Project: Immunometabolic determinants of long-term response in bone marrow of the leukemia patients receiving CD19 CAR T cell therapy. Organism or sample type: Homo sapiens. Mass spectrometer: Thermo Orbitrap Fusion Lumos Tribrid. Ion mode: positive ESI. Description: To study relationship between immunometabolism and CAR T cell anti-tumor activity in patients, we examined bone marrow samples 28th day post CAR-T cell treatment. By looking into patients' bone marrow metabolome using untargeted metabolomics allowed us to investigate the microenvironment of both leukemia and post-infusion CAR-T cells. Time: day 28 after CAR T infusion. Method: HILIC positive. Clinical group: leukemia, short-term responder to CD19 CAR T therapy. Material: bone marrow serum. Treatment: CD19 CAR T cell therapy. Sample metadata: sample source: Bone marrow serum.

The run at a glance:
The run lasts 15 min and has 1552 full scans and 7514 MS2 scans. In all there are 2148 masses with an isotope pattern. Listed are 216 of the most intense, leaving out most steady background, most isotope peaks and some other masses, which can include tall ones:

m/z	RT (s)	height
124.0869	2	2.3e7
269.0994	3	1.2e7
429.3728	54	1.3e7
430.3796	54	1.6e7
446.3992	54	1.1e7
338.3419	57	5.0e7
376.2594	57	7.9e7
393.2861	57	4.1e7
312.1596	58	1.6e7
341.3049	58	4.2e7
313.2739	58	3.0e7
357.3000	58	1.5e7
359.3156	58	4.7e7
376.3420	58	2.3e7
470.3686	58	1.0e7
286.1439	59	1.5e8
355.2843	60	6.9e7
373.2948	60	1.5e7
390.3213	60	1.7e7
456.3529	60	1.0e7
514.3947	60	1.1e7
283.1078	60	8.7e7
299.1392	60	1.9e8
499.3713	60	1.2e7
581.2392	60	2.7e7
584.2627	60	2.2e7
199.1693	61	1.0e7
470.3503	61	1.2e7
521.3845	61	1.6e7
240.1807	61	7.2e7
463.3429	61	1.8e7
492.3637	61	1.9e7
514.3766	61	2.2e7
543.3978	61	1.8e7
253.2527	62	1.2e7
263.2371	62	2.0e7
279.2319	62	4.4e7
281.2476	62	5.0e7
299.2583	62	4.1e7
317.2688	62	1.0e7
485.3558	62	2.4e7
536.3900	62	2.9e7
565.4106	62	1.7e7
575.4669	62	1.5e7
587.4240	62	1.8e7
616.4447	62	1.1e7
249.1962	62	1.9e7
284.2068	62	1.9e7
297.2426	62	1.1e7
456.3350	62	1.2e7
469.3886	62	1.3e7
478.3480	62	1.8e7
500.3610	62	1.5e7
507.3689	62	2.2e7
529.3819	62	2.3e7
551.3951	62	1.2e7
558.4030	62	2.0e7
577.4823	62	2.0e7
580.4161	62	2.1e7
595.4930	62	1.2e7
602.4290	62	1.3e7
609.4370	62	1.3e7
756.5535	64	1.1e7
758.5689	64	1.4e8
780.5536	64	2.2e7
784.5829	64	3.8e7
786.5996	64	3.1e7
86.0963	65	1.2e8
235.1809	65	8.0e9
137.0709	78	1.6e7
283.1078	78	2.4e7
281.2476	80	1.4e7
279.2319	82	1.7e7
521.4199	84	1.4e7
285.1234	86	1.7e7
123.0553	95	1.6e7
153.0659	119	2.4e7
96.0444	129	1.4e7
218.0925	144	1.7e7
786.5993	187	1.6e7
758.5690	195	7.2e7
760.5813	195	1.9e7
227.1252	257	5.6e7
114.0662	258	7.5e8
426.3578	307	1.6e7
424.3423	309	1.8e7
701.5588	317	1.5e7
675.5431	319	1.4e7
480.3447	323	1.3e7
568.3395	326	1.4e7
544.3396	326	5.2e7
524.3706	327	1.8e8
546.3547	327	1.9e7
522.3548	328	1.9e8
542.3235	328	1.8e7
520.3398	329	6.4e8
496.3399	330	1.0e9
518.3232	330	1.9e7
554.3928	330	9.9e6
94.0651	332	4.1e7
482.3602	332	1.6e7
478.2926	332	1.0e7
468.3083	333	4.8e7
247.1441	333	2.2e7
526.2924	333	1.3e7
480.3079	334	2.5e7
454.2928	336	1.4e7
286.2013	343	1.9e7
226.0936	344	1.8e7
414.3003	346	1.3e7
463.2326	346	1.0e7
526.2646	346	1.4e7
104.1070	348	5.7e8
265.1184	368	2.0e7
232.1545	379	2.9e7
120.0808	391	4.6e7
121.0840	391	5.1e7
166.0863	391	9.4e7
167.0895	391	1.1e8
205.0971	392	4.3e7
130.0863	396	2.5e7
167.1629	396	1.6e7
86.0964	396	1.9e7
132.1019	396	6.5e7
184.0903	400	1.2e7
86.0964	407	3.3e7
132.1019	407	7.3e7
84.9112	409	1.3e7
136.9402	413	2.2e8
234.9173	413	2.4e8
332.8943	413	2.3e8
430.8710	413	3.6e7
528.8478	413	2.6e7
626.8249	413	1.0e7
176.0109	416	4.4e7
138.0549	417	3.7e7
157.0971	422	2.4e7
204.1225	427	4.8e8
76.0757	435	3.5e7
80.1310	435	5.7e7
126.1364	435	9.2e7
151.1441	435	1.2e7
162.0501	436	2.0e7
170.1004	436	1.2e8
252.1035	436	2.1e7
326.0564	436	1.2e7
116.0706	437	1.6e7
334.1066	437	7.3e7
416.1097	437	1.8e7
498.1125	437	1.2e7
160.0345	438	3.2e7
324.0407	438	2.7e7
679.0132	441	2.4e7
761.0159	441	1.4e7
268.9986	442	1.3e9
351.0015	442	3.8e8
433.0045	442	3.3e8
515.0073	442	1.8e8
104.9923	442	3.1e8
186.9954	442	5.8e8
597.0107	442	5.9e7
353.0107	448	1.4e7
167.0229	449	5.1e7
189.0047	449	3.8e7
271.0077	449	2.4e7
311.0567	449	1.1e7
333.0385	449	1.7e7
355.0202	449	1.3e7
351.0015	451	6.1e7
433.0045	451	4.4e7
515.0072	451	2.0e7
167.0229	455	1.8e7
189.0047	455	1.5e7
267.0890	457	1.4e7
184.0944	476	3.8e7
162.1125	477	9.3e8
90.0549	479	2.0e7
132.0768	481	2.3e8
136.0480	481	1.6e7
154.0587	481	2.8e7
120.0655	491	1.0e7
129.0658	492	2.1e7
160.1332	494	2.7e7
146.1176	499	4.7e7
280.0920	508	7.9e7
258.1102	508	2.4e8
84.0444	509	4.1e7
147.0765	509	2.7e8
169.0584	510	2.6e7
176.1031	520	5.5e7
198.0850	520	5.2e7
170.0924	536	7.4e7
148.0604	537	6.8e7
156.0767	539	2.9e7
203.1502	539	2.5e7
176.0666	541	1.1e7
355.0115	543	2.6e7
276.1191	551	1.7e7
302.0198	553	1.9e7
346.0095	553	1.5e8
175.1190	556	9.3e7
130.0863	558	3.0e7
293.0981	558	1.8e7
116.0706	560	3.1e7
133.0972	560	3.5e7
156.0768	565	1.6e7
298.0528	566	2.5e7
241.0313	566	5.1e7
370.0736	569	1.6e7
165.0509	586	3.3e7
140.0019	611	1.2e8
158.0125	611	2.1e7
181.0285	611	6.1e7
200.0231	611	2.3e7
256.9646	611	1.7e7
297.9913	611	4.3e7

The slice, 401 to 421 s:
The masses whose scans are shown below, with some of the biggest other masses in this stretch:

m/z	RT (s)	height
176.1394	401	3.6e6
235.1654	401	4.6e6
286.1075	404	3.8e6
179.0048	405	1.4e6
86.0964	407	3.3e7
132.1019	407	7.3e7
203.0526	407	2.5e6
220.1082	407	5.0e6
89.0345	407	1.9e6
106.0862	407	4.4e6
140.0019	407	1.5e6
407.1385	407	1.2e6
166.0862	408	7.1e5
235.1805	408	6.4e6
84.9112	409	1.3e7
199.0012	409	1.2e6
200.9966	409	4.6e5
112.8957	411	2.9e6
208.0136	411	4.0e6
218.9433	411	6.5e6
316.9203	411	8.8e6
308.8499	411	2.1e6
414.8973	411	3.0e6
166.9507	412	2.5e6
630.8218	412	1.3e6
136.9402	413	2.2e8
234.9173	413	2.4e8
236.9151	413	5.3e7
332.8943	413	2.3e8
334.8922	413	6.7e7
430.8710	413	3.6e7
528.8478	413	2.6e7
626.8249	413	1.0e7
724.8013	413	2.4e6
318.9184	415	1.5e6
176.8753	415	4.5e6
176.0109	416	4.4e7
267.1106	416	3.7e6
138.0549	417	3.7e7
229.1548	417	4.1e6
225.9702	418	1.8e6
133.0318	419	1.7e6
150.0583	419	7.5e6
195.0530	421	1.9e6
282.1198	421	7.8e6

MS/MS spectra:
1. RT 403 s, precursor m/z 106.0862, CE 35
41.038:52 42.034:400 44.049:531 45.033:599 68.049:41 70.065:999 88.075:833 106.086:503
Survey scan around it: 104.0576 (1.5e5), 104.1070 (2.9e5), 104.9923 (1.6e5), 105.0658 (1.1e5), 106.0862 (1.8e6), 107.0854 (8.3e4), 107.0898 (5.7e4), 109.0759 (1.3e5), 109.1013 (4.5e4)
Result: [M+H]+, C4H11NO2, OCCNCCO, Diethanolamine [level 2].
Fragment ions: m/z 41.038 C3H5+; m/z 42.034 C2H4N+; m/z 44.049 C2H6N+ loss of C2H6O2; m/z 45.033 C2H5O+ loss of C2H7NO; m/z 70.065 C4H8N+ loss of 2 H2O; m/z 88.075 C4H10NO+ loss of H2O; m/z 106.086 C4H12NO2+ (precursor)

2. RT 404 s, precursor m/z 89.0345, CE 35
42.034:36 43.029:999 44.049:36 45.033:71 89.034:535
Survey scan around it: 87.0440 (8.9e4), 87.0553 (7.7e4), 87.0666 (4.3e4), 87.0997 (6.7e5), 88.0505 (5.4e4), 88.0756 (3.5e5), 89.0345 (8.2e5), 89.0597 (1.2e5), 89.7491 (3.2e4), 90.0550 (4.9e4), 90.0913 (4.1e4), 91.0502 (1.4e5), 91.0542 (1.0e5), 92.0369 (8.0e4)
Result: Ion C2H5N2O2+, likely [M+H]+ of C2H4N2O2; structure open.

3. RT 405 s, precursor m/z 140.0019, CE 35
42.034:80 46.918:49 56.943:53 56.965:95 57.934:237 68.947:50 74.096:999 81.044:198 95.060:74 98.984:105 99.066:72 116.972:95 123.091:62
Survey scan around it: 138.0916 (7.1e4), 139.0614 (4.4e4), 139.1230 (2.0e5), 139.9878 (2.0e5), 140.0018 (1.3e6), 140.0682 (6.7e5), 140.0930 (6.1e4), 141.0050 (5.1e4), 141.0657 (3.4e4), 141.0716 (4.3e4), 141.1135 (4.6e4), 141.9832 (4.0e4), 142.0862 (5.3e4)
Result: Likely inorganic or metal-containing ion. This scan alone may not settle the call.

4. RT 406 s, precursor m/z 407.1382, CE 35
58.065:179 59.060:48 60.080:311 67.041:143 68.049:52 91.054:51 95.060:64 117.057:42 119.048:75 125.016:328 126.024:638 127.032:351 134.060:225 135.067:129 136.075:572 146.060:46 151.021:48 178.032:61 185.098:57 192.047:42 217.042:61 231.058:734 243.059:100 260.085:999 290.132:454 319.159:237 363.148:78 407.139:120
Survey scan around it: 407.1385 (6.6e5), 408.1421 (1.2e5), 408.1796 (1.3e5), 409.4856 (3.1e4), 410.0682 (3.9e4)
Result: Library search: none. Formula candidates: C18H23N4O5S+, score 0.68. If right, neutral C18H22N4O5S, [M+H]+. Assuming C18H23N4O5S+: peaks explained: 363.148 C17H23N4O3S+, 319.159 C16H23N4OS+, 260.085 C13H14N3OS+, 231.058 C12H11N2OS+, 217.042 C11H9N2OS+, 192.047 C10H10NOS+, 185.098 C10H17OS+, 178.032 C9H8NOS+, 151.021 C8H7OS+, 146.060 C9H8NO+, 136.075 C8H10NO+, 134.060 C8H8NO+, 127.032 C5H7N2S+, 125.016 C5H5N2S+, 119.048 C8H7O+, 95.060 C5H7N2+, 91.054 C7H7+, 68.049 C4H6N+, 60.080 C3H10N+, 59.060 C2H7N2+, 58.065 C3H8N+.

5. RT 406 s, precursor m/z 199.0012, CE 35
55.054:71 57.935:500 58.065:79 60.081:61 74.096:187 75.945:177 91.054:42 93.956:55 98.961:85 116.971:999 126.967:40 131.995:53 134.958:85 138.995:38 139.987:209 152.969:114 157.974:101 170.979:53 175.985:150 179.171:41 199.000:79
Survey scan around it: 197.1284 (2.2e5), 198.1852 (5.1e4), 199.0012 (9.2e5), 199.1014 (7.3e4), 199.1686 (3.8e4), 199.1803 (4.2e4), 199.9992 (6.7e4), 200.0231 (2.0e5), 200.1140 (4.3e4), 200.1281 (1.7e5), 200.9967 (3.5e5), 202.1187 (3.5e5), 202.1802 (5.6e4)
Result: Likely inorganic or metal-containing ion.

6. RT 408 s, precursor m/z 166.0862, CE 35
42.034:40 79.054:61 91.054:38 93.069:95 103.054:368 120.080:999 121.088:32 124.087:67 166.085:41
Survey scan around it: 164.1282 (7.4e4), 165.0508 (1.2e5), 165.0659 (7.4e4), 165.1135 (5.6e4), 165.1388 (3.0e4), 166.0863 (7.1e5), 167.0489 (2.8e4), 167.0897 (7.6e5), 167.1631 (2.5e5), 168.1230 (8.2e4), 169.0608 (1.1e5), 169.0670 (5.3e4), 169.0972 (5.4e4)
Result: Putatively Phenylalanine (C9H11NO2, [M+H]+): NC(Cc1ccccc1)C(=O)O.
Fragment ions: m/z 79.054 C6H7+ (*c1ccccc1); m/z 91.054 C7H7+ benzyl/tropylium; m/z 93.069 C7H9+ (*Cc1ccccc1); m/z 103.054 C8H7+ loss of CH5NO2; m/z 120.080 C8H10N+ phenylalanine immonium; m/z 166.085 C9H12NO2+ (precursor)

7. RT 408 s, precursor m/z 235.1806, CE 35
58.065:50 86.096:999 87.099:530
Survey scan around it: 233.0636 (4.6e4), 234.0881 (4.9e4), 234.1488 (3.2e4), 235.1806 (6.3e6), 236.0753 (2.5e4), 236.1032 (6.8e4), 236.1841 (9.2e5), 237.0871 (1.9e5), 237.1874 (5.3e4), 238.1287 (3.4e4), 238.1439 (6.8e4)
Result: Ion C14H23N2O+, likely [M+H]+ of C14H22N2O; structure open. Class: Benzene and substituted derivatives.
Fragment ions: m/z 58.065 C3H8N+; m/z 86.096 C5H12N+

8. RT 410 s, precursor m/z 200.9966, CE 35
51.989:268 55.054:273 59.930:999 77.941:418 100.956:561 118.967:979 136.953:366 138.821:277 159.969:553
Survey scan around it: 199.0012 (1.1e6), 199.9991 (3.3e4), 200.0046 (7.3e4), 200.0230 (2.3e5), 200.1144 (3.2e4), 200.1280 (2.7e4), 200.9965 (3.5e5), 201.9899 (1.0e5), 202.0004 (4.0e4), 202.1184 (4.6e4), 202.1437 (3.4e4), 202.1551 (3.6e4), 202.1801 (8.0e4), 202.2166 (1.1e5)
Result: Likely inorganic or metal-containing ion.

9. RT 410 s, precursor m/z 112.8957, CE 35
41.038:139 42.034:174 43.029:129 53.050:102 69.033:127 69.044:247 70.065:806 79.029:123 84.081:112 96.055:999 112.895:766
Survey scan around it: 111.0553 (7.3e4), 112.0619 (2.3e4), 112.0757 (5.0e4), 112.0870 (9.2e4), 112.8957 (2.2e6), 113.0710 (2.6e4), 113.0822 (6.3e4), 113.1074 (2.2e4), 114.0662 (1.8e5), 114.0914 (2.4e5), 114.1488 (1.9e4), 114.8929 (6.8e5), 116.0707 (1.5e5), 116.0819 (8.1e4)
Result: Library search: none. Formula: undetermined.

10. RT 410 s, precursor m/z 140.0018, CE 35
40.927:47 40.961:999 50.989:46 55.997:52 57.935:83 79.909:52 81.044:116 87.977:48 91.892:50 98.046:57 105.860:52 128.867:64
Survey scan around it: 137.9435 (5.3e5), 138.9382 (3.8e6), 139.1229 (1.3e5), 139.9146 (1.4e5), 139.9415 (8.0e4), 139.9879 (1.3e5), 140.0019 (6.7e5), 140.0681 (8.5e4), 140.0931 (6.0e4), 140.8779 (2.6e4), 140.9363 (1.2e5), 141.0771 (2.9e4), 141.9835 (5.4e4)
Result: Likely inorganic or metal-containing ion.

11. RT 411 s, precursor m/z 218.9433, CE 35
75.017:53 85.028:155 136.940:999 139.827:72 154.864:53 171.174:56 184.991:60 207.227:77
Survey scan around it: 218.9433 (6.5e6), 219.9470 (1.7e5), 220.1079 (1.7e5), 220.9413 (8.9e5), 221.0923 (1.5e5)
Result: Reads as salt cluster ion (C2H6O6PNaK+). This scan alone may not settle the call.

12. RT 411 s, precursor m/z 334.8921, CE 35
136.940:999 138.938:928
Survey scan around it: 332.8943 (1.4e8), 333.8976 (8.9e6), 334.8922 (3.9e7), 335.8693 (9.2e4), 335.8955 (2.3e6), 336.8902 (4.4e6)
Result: Likely inorganic or metal-containing ion.

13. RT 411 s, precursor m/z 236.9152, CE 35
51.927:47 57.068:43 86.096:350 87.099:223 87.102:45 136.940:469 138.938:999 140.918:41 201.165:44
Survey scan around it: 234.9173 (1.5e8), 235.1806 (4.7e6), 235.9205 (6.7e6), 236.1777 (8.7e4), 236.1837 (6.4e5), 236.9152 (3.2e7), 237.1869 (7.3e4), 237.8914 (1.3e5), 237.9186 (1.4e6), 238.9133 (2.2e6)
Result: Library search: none. Formula: undetermined. Mass differences fit H3PO4 to 138.938.

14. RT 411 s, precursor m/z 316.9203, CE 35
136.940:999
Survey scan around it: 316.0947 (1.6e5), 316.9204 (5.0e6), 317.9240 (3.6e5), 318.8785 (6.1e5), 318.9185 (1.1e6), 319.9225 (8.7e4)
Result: Reads as salt cluster ion (C4H9O8PNaK2+).

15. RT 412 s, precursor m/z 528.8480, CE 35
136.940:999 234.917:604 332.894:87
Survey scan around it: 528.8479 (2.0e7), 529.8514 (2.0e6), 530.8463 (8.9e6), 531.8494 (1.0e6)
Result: Likely inorganic or metal-containing ion.

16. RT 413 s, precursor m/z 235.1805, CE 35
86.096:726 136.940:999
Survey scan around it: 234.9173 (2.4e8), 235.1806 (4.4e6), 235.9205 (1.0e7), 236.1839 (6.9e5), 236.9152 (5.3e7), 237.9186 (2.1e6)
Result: Ion C14H23N2O+, likely [M+H]+ of C14H22N2O; structure open. Some main peaks are unassigned, so the spectrum may be mixed. The spectrum may be mixed.

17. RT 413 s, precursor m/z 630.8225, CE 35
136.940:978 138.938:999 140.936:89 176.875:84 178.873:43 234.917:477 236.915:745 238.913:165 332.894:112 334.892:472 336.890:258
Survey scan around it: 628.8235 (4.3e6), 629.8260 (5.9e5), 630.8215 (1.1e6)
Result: Likely inorganic or metal-containing ion.

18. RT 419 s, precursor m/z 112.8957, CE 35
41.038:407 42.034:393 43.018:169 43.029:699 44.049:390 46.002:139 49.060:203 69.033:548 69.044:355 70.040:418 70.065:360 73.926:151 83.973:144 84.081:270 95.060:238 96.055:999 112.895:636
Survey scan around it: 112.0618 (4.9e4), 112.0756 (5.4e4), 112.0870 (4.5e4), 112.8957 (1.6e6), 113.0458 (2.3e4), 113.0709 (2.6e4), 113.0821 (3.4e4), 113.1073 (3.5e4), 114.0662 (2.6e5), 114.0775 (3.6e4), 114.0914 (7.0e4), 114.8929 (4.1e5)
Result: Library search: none. Formula: undetermined.

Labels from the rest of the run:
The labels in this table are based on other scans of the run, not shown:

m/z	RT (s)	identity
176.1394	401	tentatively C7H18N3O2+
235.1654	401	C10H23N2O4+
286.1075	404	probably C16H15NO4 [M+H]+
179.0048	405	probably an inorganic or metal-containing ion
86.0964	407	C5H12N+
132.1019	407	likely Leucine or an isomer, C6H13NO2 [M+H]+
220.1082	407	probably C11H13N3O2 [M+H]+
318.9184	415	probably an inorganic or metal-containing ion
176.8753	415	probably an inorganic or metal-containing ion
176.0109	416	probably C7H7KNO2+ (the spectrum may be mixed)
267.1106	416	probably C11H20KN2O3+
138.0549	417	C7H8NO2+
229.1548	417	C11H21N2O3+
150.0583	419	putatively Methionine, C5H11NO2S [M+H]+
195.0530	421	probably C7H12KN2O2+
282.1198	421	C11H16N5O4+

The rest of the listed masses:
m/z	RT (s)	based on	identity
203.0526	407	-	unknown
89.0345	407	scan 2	probably C2H4N2O2 [M+H]+
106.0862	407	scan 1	putatively Diethanolamine, C4H11NO2 [M+H]+, usually a lab contaminant
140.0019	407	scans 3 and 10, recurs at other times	probably an inorganic or metal-containing ion (perhaps background, or a peak's tail)
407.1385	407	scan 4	unknown
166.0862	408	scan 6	putatively Phenylalanine, C9H11NO2 [M+H]+
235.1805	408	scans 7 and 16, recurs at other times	probably C14H22N2O [M+H]+ (perhaps background, or a peak's tail)
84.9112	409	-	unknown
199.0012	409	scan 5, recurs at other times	probably an inorganic or metal-containing ion (perhaps background, or a peak's tail)
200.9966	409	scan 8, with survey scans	probably an isotope peak of 199.0012
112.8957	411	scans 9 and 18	unknown
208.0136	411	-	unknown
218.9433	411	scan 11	probably a salt cluster ion
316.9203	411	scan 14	probably a salt cluster ion
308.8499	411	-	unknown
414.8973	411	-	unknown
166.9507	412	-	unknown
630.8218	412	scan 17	probably an inorganic or metal-containing ion
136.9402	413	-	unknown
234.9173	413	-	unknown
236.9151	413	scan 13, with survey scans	probably an isotope peak of 234.9173
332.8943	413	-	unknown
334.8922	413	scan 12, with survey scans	probably an isotope peak of 332.8943
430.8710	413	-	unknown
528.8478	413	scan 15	probably an inorganic or metal-containing ion
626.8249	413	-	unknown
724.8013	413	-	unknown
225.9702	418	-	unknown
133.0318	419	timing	probably [M+H-NH3]+ of the molecule that gives 150.0583 (putatively Methionine)

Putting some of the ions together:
- At 419 s, 2 masses probably come from one molecule, putatively Methionine (C5H11NO2S): 150.0583 [M+H]+ and 133.0318 [M+H-NH3]+.